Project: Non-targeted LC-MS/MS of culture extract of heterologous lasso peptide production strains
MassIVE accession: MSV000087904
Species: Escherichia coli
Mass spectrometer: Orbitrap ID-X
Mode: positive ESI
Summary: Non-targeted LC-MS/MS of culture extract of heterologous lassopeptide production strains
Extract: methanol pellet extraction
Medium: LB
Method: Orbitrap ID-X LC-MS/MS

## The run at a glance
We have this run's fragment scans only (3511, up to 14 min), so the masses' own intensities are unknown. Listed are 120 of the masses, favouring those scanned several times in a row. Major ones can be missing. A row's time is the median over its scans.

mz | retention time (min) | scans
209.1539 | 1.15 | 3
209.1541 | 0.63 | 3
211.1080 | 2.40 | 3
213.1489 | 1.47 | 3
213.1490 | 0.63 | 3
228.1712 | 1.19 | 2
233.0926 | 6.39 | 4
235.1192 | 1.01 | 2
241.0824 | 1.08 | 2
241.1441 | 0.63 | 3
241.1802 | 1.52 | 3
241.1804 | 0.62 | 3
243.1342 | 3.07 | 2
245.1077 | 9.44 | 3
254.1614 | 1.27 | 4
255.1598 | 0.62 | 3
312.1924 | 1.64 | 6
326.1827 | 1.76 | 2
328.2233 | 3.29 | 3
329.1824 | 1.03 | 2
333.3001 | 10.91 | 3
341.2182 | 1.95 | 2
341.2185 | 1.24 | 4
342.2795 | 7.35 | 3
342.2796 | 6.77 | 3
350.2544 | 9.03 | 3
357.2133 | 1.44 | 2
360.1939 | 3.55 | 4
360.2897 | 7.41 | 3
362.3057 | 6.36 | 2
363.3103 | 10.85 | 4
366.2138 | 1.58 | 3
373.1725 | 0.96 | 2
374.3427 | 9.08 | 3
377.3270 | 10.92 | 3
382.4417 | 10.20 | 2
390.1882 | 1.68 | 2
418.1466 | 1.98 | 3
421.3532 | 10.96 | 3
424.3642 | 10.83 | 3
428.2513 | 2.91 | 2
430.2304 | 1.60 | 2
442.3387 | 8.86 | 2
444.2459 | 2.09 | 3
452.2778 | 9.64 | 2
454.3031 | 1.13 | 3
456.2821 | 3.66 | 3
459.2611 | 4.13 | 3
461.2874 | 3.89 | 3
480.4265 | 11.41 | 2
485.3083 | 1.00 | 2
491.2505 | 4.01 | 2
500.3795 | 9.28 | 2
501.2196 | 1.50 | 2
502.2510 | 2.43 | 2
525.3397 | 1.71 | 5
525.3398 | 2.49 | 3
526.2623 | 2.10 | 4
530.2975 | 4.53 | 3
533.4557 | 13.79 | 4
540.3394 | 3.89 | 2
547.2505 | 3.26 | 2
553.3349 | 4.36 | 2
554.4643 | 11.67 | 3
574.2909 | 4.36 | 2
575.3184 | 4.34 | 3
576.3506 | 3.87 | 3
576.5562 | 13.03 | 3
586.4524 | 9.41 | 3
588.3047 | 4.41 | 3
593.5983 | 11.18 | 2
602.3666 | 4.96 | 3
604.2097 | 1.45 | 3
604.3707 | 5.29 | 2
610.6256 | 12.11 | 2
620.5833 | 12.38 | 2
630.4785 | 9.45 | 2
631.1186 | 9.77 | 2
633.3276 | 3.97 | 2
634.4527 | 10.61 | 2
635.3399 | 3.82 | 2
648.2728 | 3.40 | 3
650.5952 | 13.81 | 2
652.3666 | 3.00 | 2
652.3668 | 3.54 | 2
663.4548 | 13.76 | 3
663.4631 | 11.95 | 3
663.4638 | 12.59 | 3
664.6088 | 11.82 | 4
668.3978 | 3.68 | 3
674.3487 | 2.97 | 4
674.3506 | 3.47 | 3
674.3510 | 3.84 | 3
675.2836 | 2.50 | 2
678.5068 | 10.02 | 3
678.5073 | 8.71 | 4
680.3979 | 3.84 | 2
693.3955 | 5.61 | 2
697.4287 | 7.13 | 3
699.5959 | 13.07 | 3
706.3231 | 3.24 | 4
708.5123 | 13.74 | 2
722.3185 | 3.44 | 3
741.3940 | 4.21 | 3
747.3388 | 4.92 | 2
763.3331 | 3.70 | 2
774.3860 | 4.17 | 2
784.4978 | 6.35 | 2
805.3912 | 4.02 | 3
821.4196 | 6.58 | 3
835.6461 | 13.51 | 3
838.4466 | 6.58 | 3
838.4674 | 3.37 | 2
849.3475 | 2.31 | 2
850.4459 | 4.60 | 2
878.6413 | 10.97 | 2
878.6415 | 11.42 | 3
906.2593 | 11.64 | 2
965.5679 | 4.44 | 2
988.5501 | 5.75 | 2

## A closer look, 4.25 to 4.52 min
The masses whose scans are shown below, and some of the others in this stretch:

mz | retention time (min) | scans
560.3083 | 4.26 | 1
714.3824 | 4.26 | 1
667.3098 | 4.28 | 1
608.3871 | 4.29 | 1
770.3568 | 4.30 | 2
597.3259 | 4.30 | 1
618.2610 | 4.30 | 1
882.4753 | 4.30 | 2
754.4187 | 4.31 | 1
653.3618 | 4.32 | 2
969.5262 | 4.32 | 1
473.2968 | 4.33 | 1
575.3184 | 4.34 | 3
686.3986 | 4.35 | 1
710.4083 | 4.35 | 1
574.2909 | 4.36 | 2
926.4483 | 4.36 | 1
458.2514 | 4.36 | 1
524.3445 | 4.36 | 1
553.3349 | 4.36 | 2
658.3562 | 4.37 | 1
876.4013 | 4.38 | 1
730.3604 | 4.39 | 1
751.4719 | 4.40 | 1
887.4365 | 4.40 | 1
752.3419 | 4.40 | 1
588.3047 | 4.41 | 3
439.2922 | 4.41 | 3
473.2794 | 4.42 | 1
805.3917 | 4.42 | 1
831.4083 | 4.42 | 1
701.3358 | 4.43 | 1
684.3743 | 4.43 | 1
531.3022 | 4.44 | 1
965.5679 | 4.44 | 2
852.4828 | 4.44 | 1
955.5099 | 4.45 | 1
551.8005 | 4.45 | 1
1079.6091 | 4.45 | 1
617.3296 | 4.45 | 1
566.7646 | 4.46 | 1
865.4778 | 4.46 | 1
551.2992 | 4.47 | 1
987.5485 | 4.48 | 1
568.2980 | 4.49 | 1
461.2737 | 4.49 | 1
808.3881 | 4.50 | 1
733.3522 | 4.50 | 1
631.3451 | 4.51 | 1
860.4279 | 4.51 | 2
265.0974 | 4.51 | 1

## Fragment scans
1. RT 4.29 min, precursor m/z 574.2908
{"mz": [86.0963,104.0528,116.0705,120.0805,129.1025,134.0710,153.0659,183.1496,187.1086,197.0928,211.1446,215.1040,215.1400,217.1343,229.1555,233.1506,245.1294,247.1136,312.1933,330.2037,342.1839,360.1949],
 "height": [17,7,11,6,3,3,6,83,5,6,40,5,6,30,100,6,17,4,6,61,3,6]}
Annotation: Low-mass fragments fit 153.0659 C7H9N2O2+, 120.0805 C8H10N+, 116.0705 C5H10NO2+, 86.0963 C5H12N+.

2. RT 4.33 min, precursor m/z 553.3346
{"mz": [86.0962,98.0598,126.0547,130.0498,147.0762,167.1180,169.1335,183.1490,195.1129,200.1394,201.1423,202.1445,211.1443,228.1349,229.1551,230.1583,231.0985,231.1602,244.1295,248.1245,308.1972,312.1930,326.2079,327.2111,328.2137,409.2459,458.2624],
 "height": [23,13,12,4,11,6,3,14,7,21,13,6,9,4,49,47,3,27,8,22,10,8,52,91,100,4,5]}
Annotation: Tentatively CCC(C)C(NC(=O)C(N)CC(N)=O)C(=O)N1CCCC1C(=O)N1CCCC1C(=O)NC(CC(C)C)C(=O)O or a related isomer (C26H44N6O7, [M+H]+). Likely class: Polypeptides. This scan alone may not settle the call.
Structure candidates for C26H44N6O7 [M+H]+, most likely first: CCC(C)C(NC(=O)C(N)CC(N)=O)C(=O)N1CCCC1C(=O)N1CCCC1C(=O)NC(CC(C)C)C(=O)O 28%; CCC(C)C(NC(=O)C1CCCN1C(=O)C1CCCN1C(=O)C(NC(=O)C(N)CC(N)=O)C(C)CC)C(=O)O (in silico) 8%; none of these 64%

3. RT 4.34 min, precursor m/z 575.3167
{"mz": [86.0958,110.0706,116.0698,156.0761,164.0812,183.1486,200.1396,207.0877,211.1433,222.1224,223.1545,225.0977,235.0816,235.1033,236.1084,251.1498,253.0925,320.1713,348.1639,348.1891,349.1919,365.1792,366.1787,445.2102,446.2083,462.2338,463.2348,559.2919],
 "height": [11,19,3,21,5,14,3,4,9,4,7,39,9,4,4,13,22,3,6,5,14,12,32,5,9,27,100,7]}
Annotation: Appears at about the same time as scan 2, and together they fit one molecule, C26H44N6O7, as [M+H]+ there and [M+Na]+ here. That would make the ion C26H44N6NaO7+.

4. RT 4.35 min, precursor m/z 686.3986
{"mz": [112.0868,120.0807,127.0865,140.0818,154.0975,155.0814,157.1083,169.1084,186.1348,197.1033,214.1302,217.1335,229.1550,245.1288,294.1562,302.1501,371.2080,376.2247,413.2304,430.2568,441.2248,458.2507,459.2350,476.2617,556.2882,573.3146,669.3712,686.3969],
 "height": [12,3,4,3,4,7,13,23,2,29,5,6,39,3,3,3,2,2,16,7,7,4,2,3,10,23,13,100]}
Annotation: Tentatively CCC(C)C(NC(=O)C1CCCN1C(=O)C(Cc1ccccc1)NC(=O)C1CCCN1C(=O)CNC(=O)C(N)CCCNC(=N)N)C(=O)O or a related isomer (C33H51N9O7, [M+H]+). Likely class: Polypeptides.

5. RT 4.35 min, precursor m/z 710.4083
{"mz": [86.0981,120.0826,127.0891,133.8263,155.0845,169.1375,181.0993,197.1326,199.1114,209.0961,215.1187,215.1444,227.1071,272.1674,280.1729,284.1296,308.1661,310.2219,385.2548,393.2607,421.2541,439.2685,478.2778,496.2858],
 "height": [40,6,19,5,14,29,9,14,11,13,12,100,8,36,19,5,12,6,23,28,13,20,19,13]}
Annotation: Tentative composition C33H56N7O10+. This scan alone may not settle the call.

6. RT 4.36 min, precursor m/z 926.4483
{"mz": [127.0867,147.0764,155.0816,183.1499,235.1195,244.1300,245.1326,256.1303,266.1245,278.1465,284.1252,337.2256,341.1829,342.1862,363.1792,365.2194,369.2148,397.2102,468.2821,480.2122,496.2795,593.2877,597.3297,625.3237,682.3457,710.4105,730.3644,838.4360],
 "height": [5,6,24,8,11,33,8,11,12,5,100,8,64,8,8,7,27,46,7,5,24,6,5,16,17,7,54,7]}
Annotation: Tentative composition C40H64N9O16+.

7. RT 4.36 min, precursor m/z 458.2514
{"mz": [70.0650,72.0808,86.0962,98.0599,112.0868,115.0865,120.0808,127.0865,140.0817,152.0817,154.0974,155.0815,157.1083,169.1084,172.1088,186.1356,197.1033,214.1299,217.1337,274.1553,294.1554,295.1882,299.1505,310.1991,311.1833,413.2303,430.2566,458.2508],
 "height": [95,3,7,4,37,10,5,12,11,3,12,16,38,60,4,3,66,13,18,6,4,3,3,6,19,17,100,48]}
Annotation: Tentative composition C22H32N7O4+. Likely class: Carboxylic acids and derivatives.
Structure candidates for C22H31N7O4 [M+H]+, most likely first: N=C(N)NCCCC1NC(=O)CNC(=O)C2CCCN2C(=O)C(Cc2ccccc2)NC1=O (in silico) 8%; N=C(N)NCCCC1NC(=O)C(Cc2ccccc2)NC(=O)C2CCCN2C(=O)CNC1=O (in silico) 4%; none of these 88%

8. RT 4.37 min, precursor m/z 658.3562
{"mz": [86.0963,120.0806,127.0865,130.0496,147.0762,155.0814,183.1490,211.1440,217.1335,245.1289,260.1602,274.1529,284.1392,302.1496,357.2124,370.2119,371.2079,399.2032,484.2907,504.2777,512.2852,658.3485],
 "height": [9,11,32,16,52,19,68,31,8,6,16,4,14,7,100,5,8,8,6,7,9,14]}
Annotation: Fragments: 357.2124 C16H29N4O5+, 183.1490 C10H19N2O+, 147.0762 C5H11N2O3+, 127.0865 C6H11N2O+. C32H48N7O8+; most likely C32H47N7O8 as [M+H]+. No structure assigned. Likely class: Polypeptides.

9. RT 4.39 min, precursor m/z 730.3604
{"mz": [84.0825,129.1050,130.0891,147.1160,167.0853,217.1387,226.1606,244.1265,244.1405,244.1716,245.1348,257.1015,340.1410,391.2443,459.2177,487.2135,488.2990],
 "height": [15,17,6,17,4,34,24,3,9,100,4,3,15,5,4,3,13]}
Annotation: Appears at about the same time as scan 4, and the two masses fit one molecule, C33H51N9O7, as [M+H]+ there and [M+2Na-H]+ here. Without that clue: C35H52N7O8S+; most likely C35H51N7O8S as [M+H]+. No structure assigned.
Structure candidates for C35H51N7O8S [M+H]+, most likely first: CSCCC(NC(=O)C1CCC(=O)N1)C(=O)N1CCCC1C(=O)NC(Cc1ccccc1)C(=O)N1CCCC1C(=O)NC(CCCCN)C(=O)O (in silico) 20%; none of these 80%

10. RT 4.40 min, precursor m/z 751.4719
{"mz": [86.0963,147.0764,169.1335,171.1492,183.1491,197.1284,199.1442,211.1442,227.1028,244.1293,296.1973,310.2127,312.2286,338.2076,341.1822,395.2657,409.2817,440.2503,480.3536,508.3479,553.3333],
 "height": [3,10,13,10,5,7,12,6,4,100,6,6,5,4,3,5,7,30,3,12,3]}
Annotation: C36H63N8O9+; most likely C36H62N8O9 as [M+H]+. No structure assigned.

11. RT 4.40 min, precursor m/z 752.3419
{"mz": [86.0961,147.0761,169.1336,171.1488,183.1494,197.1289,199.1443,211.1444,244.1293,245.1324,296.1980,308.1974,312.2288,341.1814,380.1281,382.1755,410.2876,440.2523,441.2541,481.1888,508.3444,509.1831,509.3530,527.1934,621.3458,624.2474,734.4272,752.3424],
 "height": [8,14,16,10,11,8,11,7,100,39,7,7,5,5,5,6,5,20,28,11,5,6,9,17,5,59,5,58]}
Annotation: C35H51N7NaO8S+; most likely C35H51N7O8S as [M+Na]+. No structure assigned. Another ion of the same compound would help confirm this.

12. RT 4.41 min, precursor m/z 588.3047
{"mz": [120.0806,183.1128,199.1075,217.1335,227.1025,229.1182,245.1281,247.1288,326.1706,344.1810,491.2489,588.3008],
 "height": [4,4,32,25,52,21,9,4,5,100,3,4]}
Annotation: Peaks explained: 344.1810 C15H26N3O6+, 227.1025 C10H15N2O4+, 217.1335 C13H17N2O+, 199.1075 C9H15N2O3+. C29H42N5O8+; most likely C29H41N5O8 as [M+H]+. No structure assigned.
Structure candidates for C29H41N5O8 [M+H]+, most likely first: CC(C)C(NC(=O)C(CCC(=O)O)NC(=O)C1CCCN1C(=O)C(Cc1ccccc1)NC(=O)C1CCCN1)C(=O)O (in silico) 18%; CC(C)C(NC(=O)C(CCC(=O)O)NC(=O)C1CCCN1C(=O)C1CCCN1C(=O)C(N)Cc1ccccc1)C(=O)O (in silico) 3%; none of these 79%

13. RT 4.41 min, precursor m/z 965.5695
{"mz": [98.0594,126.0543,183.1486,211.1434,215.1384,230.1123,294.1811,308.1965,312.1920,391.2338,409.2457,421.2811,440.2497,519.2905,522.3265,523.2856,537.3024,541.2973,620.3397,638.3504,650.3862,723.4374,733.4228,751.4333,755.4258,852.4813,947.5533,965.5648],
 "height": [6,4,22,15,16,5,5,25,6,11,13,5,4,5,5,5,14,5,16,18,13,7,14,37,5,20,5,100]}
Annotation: C45H77N10O13+; most likely C45H76N10O13 as [M+H]+. No structure assigned. Likely class: Polypeptides.
Structure candidates for C45H76N10O13 [M+H]+, most likely first: CCC(C)C(N)C(=O)N1CCCC1C(=O)N1CCCC1C(=O)NC(CC(C)C)C(=O)NC(C(=O)NC(CCC(N)=O)C(=O)NC(C(=O)N1CCCC1C(=O)NC(C(=O)O)C(C)C)C(C)O)C(C)O 51%; none of these 49%

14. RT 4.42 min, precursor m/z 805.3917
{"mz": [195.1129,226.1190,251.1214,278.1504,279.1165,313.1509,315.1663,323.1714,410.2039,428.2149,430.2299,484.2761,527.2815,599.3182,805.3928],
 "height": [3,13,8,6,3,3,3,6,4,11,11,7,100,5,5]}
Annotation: Fragments: 410.2039 C18H28N5O6+, 278.1504 C14H20N3O3+, 226.1190 C10H16N3O3+. C37H57N8O10S+; most likely C37H56N8O10S as [M+H]+. No structure assigned.
Structure candidates for C37H56N8O10S [M+H]+, most likely first: CSCCC(N)C(=O)NC(Cc1ccccc1)C(=O)N1CCCC1C(=O)N1CCCC1C(=O)NC(CCC(N)=O)C(=O)NC(CO)C(=O)NC(C(=O)O)C(C)C (in silico) 19%; none of these 81%

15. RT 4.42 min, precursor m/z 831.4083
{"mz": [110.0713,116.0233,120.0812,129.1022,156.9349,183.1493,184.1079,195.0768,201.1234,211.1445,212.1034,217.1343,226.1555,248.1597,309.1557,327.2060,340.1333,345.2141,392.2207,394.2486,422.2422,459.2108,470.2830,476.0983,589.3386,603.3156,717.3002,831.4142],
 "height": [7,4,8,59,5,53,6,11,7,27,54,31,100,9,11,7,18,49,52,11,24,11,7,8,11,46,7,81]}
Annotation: Low-mass fragments fit 129.1022 C6H13N2O+, 120.0812 C8H10N+, 110.0713 C5H8N3+.

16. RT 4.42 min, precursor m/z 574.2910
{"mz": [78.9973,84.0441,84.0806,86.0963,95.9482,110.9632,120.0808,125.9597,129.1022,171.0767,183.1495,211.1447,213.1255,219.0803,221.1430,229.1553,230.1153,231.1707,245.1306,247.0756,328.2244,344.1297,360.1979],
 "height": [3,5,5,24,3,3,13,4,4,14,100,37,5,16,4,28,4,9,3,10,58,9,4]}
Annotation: Low-mass fragments fit 171.0767 C7H11N2O3+, 120.0808 C8H10N+, 86.0963 C5H12N+, 84.0441 C4H6NO+.

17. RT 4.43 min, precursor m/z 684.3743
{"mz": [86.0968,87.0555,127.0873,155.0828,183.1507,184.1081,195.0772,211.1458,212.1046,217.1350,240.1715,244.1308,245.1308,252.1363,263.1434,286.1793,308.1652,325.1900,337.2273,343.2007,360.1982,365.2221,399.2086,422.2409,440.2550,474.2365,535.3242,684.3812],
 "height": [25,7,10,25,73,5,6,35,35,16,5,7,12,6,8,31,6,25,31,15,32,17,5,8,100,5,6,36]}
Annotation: Low-mass fragments fit 87.0555 C3H7N2O+, 86.0968 C5H12N+.

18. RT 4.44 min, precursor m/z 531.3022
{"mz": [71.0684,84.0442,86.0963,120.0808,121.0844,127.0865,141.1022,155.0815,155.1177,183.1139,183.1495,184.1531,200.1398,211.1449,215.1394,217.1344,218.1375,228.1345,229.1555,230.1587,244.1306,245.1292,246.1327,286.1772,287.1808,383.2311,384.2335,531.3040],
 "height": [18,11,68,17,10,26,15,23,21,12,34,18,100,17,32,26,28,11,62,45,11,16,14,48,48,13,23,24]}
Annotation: Tentative composition C27H40N5O6+. What was isolated is the M+1 isotope of that ion.

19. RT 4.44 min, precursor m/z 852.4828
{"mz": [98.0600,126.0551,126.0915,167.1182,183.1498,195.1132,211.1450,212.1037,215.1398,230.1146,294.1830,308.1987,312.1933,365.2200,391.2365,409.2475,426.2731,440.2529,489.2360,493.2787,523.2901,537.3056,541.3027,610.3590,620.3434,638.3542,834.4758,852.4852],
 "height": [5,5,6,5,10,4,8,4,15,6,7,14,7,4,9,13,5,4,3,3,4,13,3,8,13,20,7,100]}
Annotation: C39H66N9O12+; most likely C39H65N9O12 as [M+H]+. No structure assigned.

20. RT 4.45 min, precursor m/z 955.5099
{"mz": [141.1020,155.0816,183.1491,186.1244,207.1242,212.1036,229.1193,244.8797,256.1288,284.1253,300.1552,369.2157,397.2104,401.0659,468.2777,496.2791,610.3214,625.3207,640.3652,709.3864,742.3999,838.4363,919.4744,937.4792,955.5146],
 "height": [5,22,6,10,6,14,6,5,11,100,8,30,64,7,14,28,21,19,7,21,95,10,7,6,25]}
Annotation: Low-mass fragments fit 155.0816 C7H11N2O2+, 141.1020 C7H13N2O+.

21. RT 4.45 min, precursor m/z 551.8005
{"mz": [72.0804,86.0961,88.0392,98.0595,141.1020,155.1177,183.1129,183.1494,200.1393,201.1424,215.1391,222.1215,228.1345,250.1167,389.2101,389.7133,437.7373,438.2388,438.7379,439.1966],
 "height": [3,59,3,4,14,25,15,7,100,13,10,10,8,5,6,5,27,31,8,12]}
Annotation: Low-mass fragments fit 155.1177 C8H15N2O+, 141.1020 C7H13N2O+, 86.0961 C5H12N+.

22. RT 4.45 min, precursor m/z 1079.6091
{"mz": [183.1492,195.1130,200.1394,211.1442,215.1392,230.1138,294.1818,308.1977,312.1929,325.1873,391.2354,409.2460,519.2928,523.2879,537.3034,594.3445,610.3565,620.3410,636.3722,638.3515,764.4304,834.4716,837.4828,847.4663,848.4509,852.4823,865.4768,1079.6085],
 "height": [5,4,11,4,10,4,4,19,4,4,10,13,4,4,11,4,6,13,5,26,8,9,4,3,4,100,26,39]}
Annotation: Tentatively CCC(C)C(NC(=O)C(N)CC(N)=O)C(=O)N1CCCC1C(=O)N1CCCC1C(=O)NC(CC(C)C)C(=O)NC(C(=O)NC(CCC(N)=O)C(=O)NC(C(=O)N1CCCC1C(=O)NC(C(=O)O)C(C)C)C(C)O)C(C)O or a related isomer (C49H82N12O15, [M+H]+). Likely class: Polypeptides.
Structure candidates for C49H82N12O15 [M+H]+, most likely first: CCC(C)C(NC(=O)C(N)CC(N)=O)C(=O)N1CCCC1C(=O)N1CCCC1C(=O)NC(CC(C)C)C(=O)NC(C(=O)NC(CCC(N)=O)C(=O)NC(C(=O)N1CCCC1C(=O)NC(C(=O)O)C(C)C)C(C)O)C(C)O 23%; none of these 77%

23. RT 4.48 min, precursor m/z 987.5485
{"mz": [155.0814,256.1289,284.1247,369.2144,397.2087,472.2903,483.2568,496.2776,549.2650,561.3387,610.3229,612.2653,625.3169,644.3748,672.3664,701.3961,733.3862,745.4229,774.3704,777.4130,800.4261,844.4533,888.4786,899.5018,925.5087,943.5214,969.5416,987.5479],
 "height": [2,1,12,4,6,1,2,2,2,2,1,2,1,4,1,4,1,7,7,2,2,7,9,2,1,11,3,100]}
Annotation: Comes out with scan 13, and together they fit one molecule, C45H76N10O13, as [M+H]+ there and [M+Na]+ here. Tentatively CCC(C)C(N)C(=O)N1CCCC1C(=O)N1CCCC1C(=O)NC(CC(C)C)C(=O)NC(C(=O)NC(CCC(N)=O)C(=O)NC(C(=O)N1CCCC1C(=O)NC(C(=O)O)C(C)C)C(C)O)C(C)O or a related isomer (C45H76N10O13, [M+Na]+). Another ion of the same compound would help confirm this.

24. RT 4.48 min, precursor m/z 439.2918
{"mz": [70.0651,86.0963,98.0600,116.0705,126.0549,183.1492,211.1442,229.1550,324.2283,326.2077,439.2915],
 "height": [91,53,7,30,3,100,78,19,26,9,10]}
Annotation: Fragments: 211.1442 C11H19N2O2+, 183.1492 C10H19N2O+, 70.0651 C4H8N+. C22H39N4O5+; most likely C22H38N4O5 as [M+H]+. No structure assigned.
Structure candidates for C22H38N4O5 [M+H]+, most likely first: CC(C)CC(N)C(=O)N1CCCC1C(=O)NC(CC(C)C)C(=O)N1CCCC1C(=O)O (in silico) 7%; CCC(C)C(N)C(=O)N1CCCC1C(=O)NC(CC(C)C)C(=O)N1CCCC1C(=O)O (in silico) 4%; CCC(C)C(NC(=O)C1CCCN1C(=O)C(N)CC(C)C)C(=O)N1CCCC1C(=O)O (in silico) 3%; none of these 86%

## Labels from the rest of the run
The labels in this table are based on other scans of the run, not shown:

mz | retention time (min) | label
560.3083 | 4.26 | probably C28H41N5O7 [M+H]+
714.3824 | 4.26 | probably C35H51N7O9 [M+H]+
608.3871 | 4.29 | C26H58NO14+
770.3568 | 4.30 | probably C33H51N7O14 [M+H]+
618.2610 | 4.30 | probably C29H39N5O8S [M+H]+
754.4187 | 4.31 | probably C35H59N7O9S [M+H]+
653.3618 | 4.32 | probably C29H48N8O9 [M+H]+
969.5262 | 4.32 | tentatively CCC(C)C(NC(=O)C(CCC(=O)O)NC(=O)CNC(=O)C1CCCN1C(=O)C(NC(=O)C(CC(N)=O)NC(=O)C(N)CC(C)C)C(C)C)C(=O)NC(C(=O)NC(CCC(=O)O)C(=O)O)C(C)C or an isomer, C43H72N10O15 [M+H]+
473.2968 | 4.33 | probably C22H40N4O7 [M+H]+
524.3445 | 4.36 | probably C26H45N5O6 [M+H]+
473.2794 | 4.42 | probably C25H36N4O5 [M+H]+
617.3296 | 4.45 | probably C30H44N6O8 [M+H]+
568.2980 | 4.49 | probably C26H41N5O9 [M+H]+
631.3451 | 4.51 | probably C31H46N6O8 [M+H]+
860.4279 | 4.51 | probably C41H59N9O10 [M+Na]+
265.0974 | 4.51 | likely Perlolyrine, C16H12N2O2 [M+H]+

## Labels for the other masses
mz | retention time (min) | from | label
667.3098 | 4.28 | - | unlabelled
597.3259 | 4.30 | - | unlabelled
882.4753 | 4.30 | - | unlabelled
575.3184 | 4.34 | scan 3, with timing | probably [M+Na]+ of the molecule that gives 553.3349 (C26H44N6O7)
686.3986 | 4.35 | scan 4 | tentatively CCC(C)C(NC(=O)C1CCCN1C(=O)C(Cc1ccccc1)NC(=O)C1CCCN1C(=O)CNC(=O)C(N)CCCNC(=N)N)C(=O)O or an isomer, C33H51N9O7 [M+H]+
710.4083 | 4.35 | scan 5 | tentatively C33H56N7O10+
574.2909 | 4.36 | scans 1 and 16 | unlabelled
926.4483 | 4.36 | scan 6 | tentatively C40H64N9O16+
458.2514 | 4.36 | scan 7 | tentatively C22H32N7O4+
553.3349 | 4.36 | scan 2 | tentatively CCC(C)C(NC(=O)C(N)CC(N)=O)C(=O)N1CCCC1C(=O)N1CCCC1C(=O)NC(CC(C)C)C(=O)O or an isomer, C26H44N6O7 [M+H]+
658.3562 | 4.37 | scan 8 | probably C32H47N7O8 [M+H]+
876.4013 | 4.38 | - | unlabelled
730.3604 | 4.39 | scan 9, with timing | probably C35H51N7O8S [M+H]+, though it may just be [M+2Na-H]+ of the molecule that gives 686.3986 (C33H51N9O7)
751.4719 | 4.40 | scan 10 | probably C36H62N8O9 [M+H]+
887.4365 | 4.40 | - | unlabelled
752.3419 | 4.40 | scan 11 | probably C35H51N7O8S [M+Na]+
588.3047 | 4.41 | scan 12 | probably C29H41N5O8 [M+H]+
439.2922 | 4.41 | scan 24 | probably C22H38N4O5 [M+H]+
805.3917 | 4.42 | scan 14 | probably C37H56N8O10S [M+H]+
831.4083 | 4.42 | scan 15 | unlabelled
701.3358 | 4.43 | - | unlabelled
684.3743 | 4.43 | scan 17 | unlabelled
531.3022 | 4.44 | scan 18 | perhaps an isotope peak of C27H40N5O6+
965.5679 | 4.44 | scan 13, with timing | probably [M+H]+ of the molecule that gives 987.5485 (C45H76N10O13)
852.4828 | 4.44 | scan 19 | probably C39H65N9O12 [M+H]+
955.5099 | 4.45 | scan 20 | unlabelled
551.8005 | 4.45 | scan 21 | unlabelled
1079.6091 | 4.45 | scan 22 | tentatively CCC(C)C(NC(=O)C(N)CC(N)=O)C(=O)N1CCCC1C(=O)N1CCCC1C(=O)NC(CC(C)C)C(=O)NC(C(=O)NC(CCC(N)=O)C(=O)NC(C(=O)N1CCCC1C(=O)NC(C(=O)O)C(C)C)C(C)O)C(C)O or an isomer, C49H82N12O15 [M+H]+
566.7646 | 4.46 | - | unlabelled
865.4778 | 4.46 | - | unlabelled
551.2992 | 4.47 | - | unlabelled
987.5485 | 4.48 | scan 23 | tentatively CCC(C)C(N)C(=O)N1CCCC1C(=O)N1CCCC1C(=O)NC(CC(C)C)C(=O)NC(C(=O)NC(CCC(N)=O)C(=O)NC(C(=O)N1CCCC1C(=O)NC(C(=O)O)C(C)C)C(C)O)C(C)O or an isomer, C45H76N10O13 [M+Na]+
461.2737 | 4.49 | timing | probably [M+Na]+ of the molecule that gives 439.2922 (C22H38N4O5)
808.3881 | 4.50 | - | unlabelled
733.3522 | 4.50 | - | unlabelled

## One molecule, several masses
- At 4.36 min, 2 masses probably come from one molecule, tentatively CCC(C)C(NC(=O)C(N)CC(N)=O)C(=O)N1CCCC1C(=O)N1CCCC1C(=O)NC(CC(C)C)C(=O)O or an isomer (C26H44N6O7): 553.3349 [M+H]+ and 575.3184 [M+Na]+.
- At 4.41 min, 2 masses probably come from one molecule, C22H38N4O5: 439.2922 [M+H]+ and 461.2737 [M+Na]+.
- At 4.48 min, 2 masses probably come from one molecule, tentatively CCC(C)C(N)C(=O)N1CCCC1C(=O)N1CCCC1C(=O)NC(CC(C)C)C(=O)NC(C(=O)NC(CCC(N)=O)C(=O)NC(C(=O)N1CCCC1C(=O)NC(C(=O)O)C(C)C)C(C)O)C(C)O or an isomer (C45H76N10O13): 987.5485 [M+Na]+ and 965.5679 [M+H]+.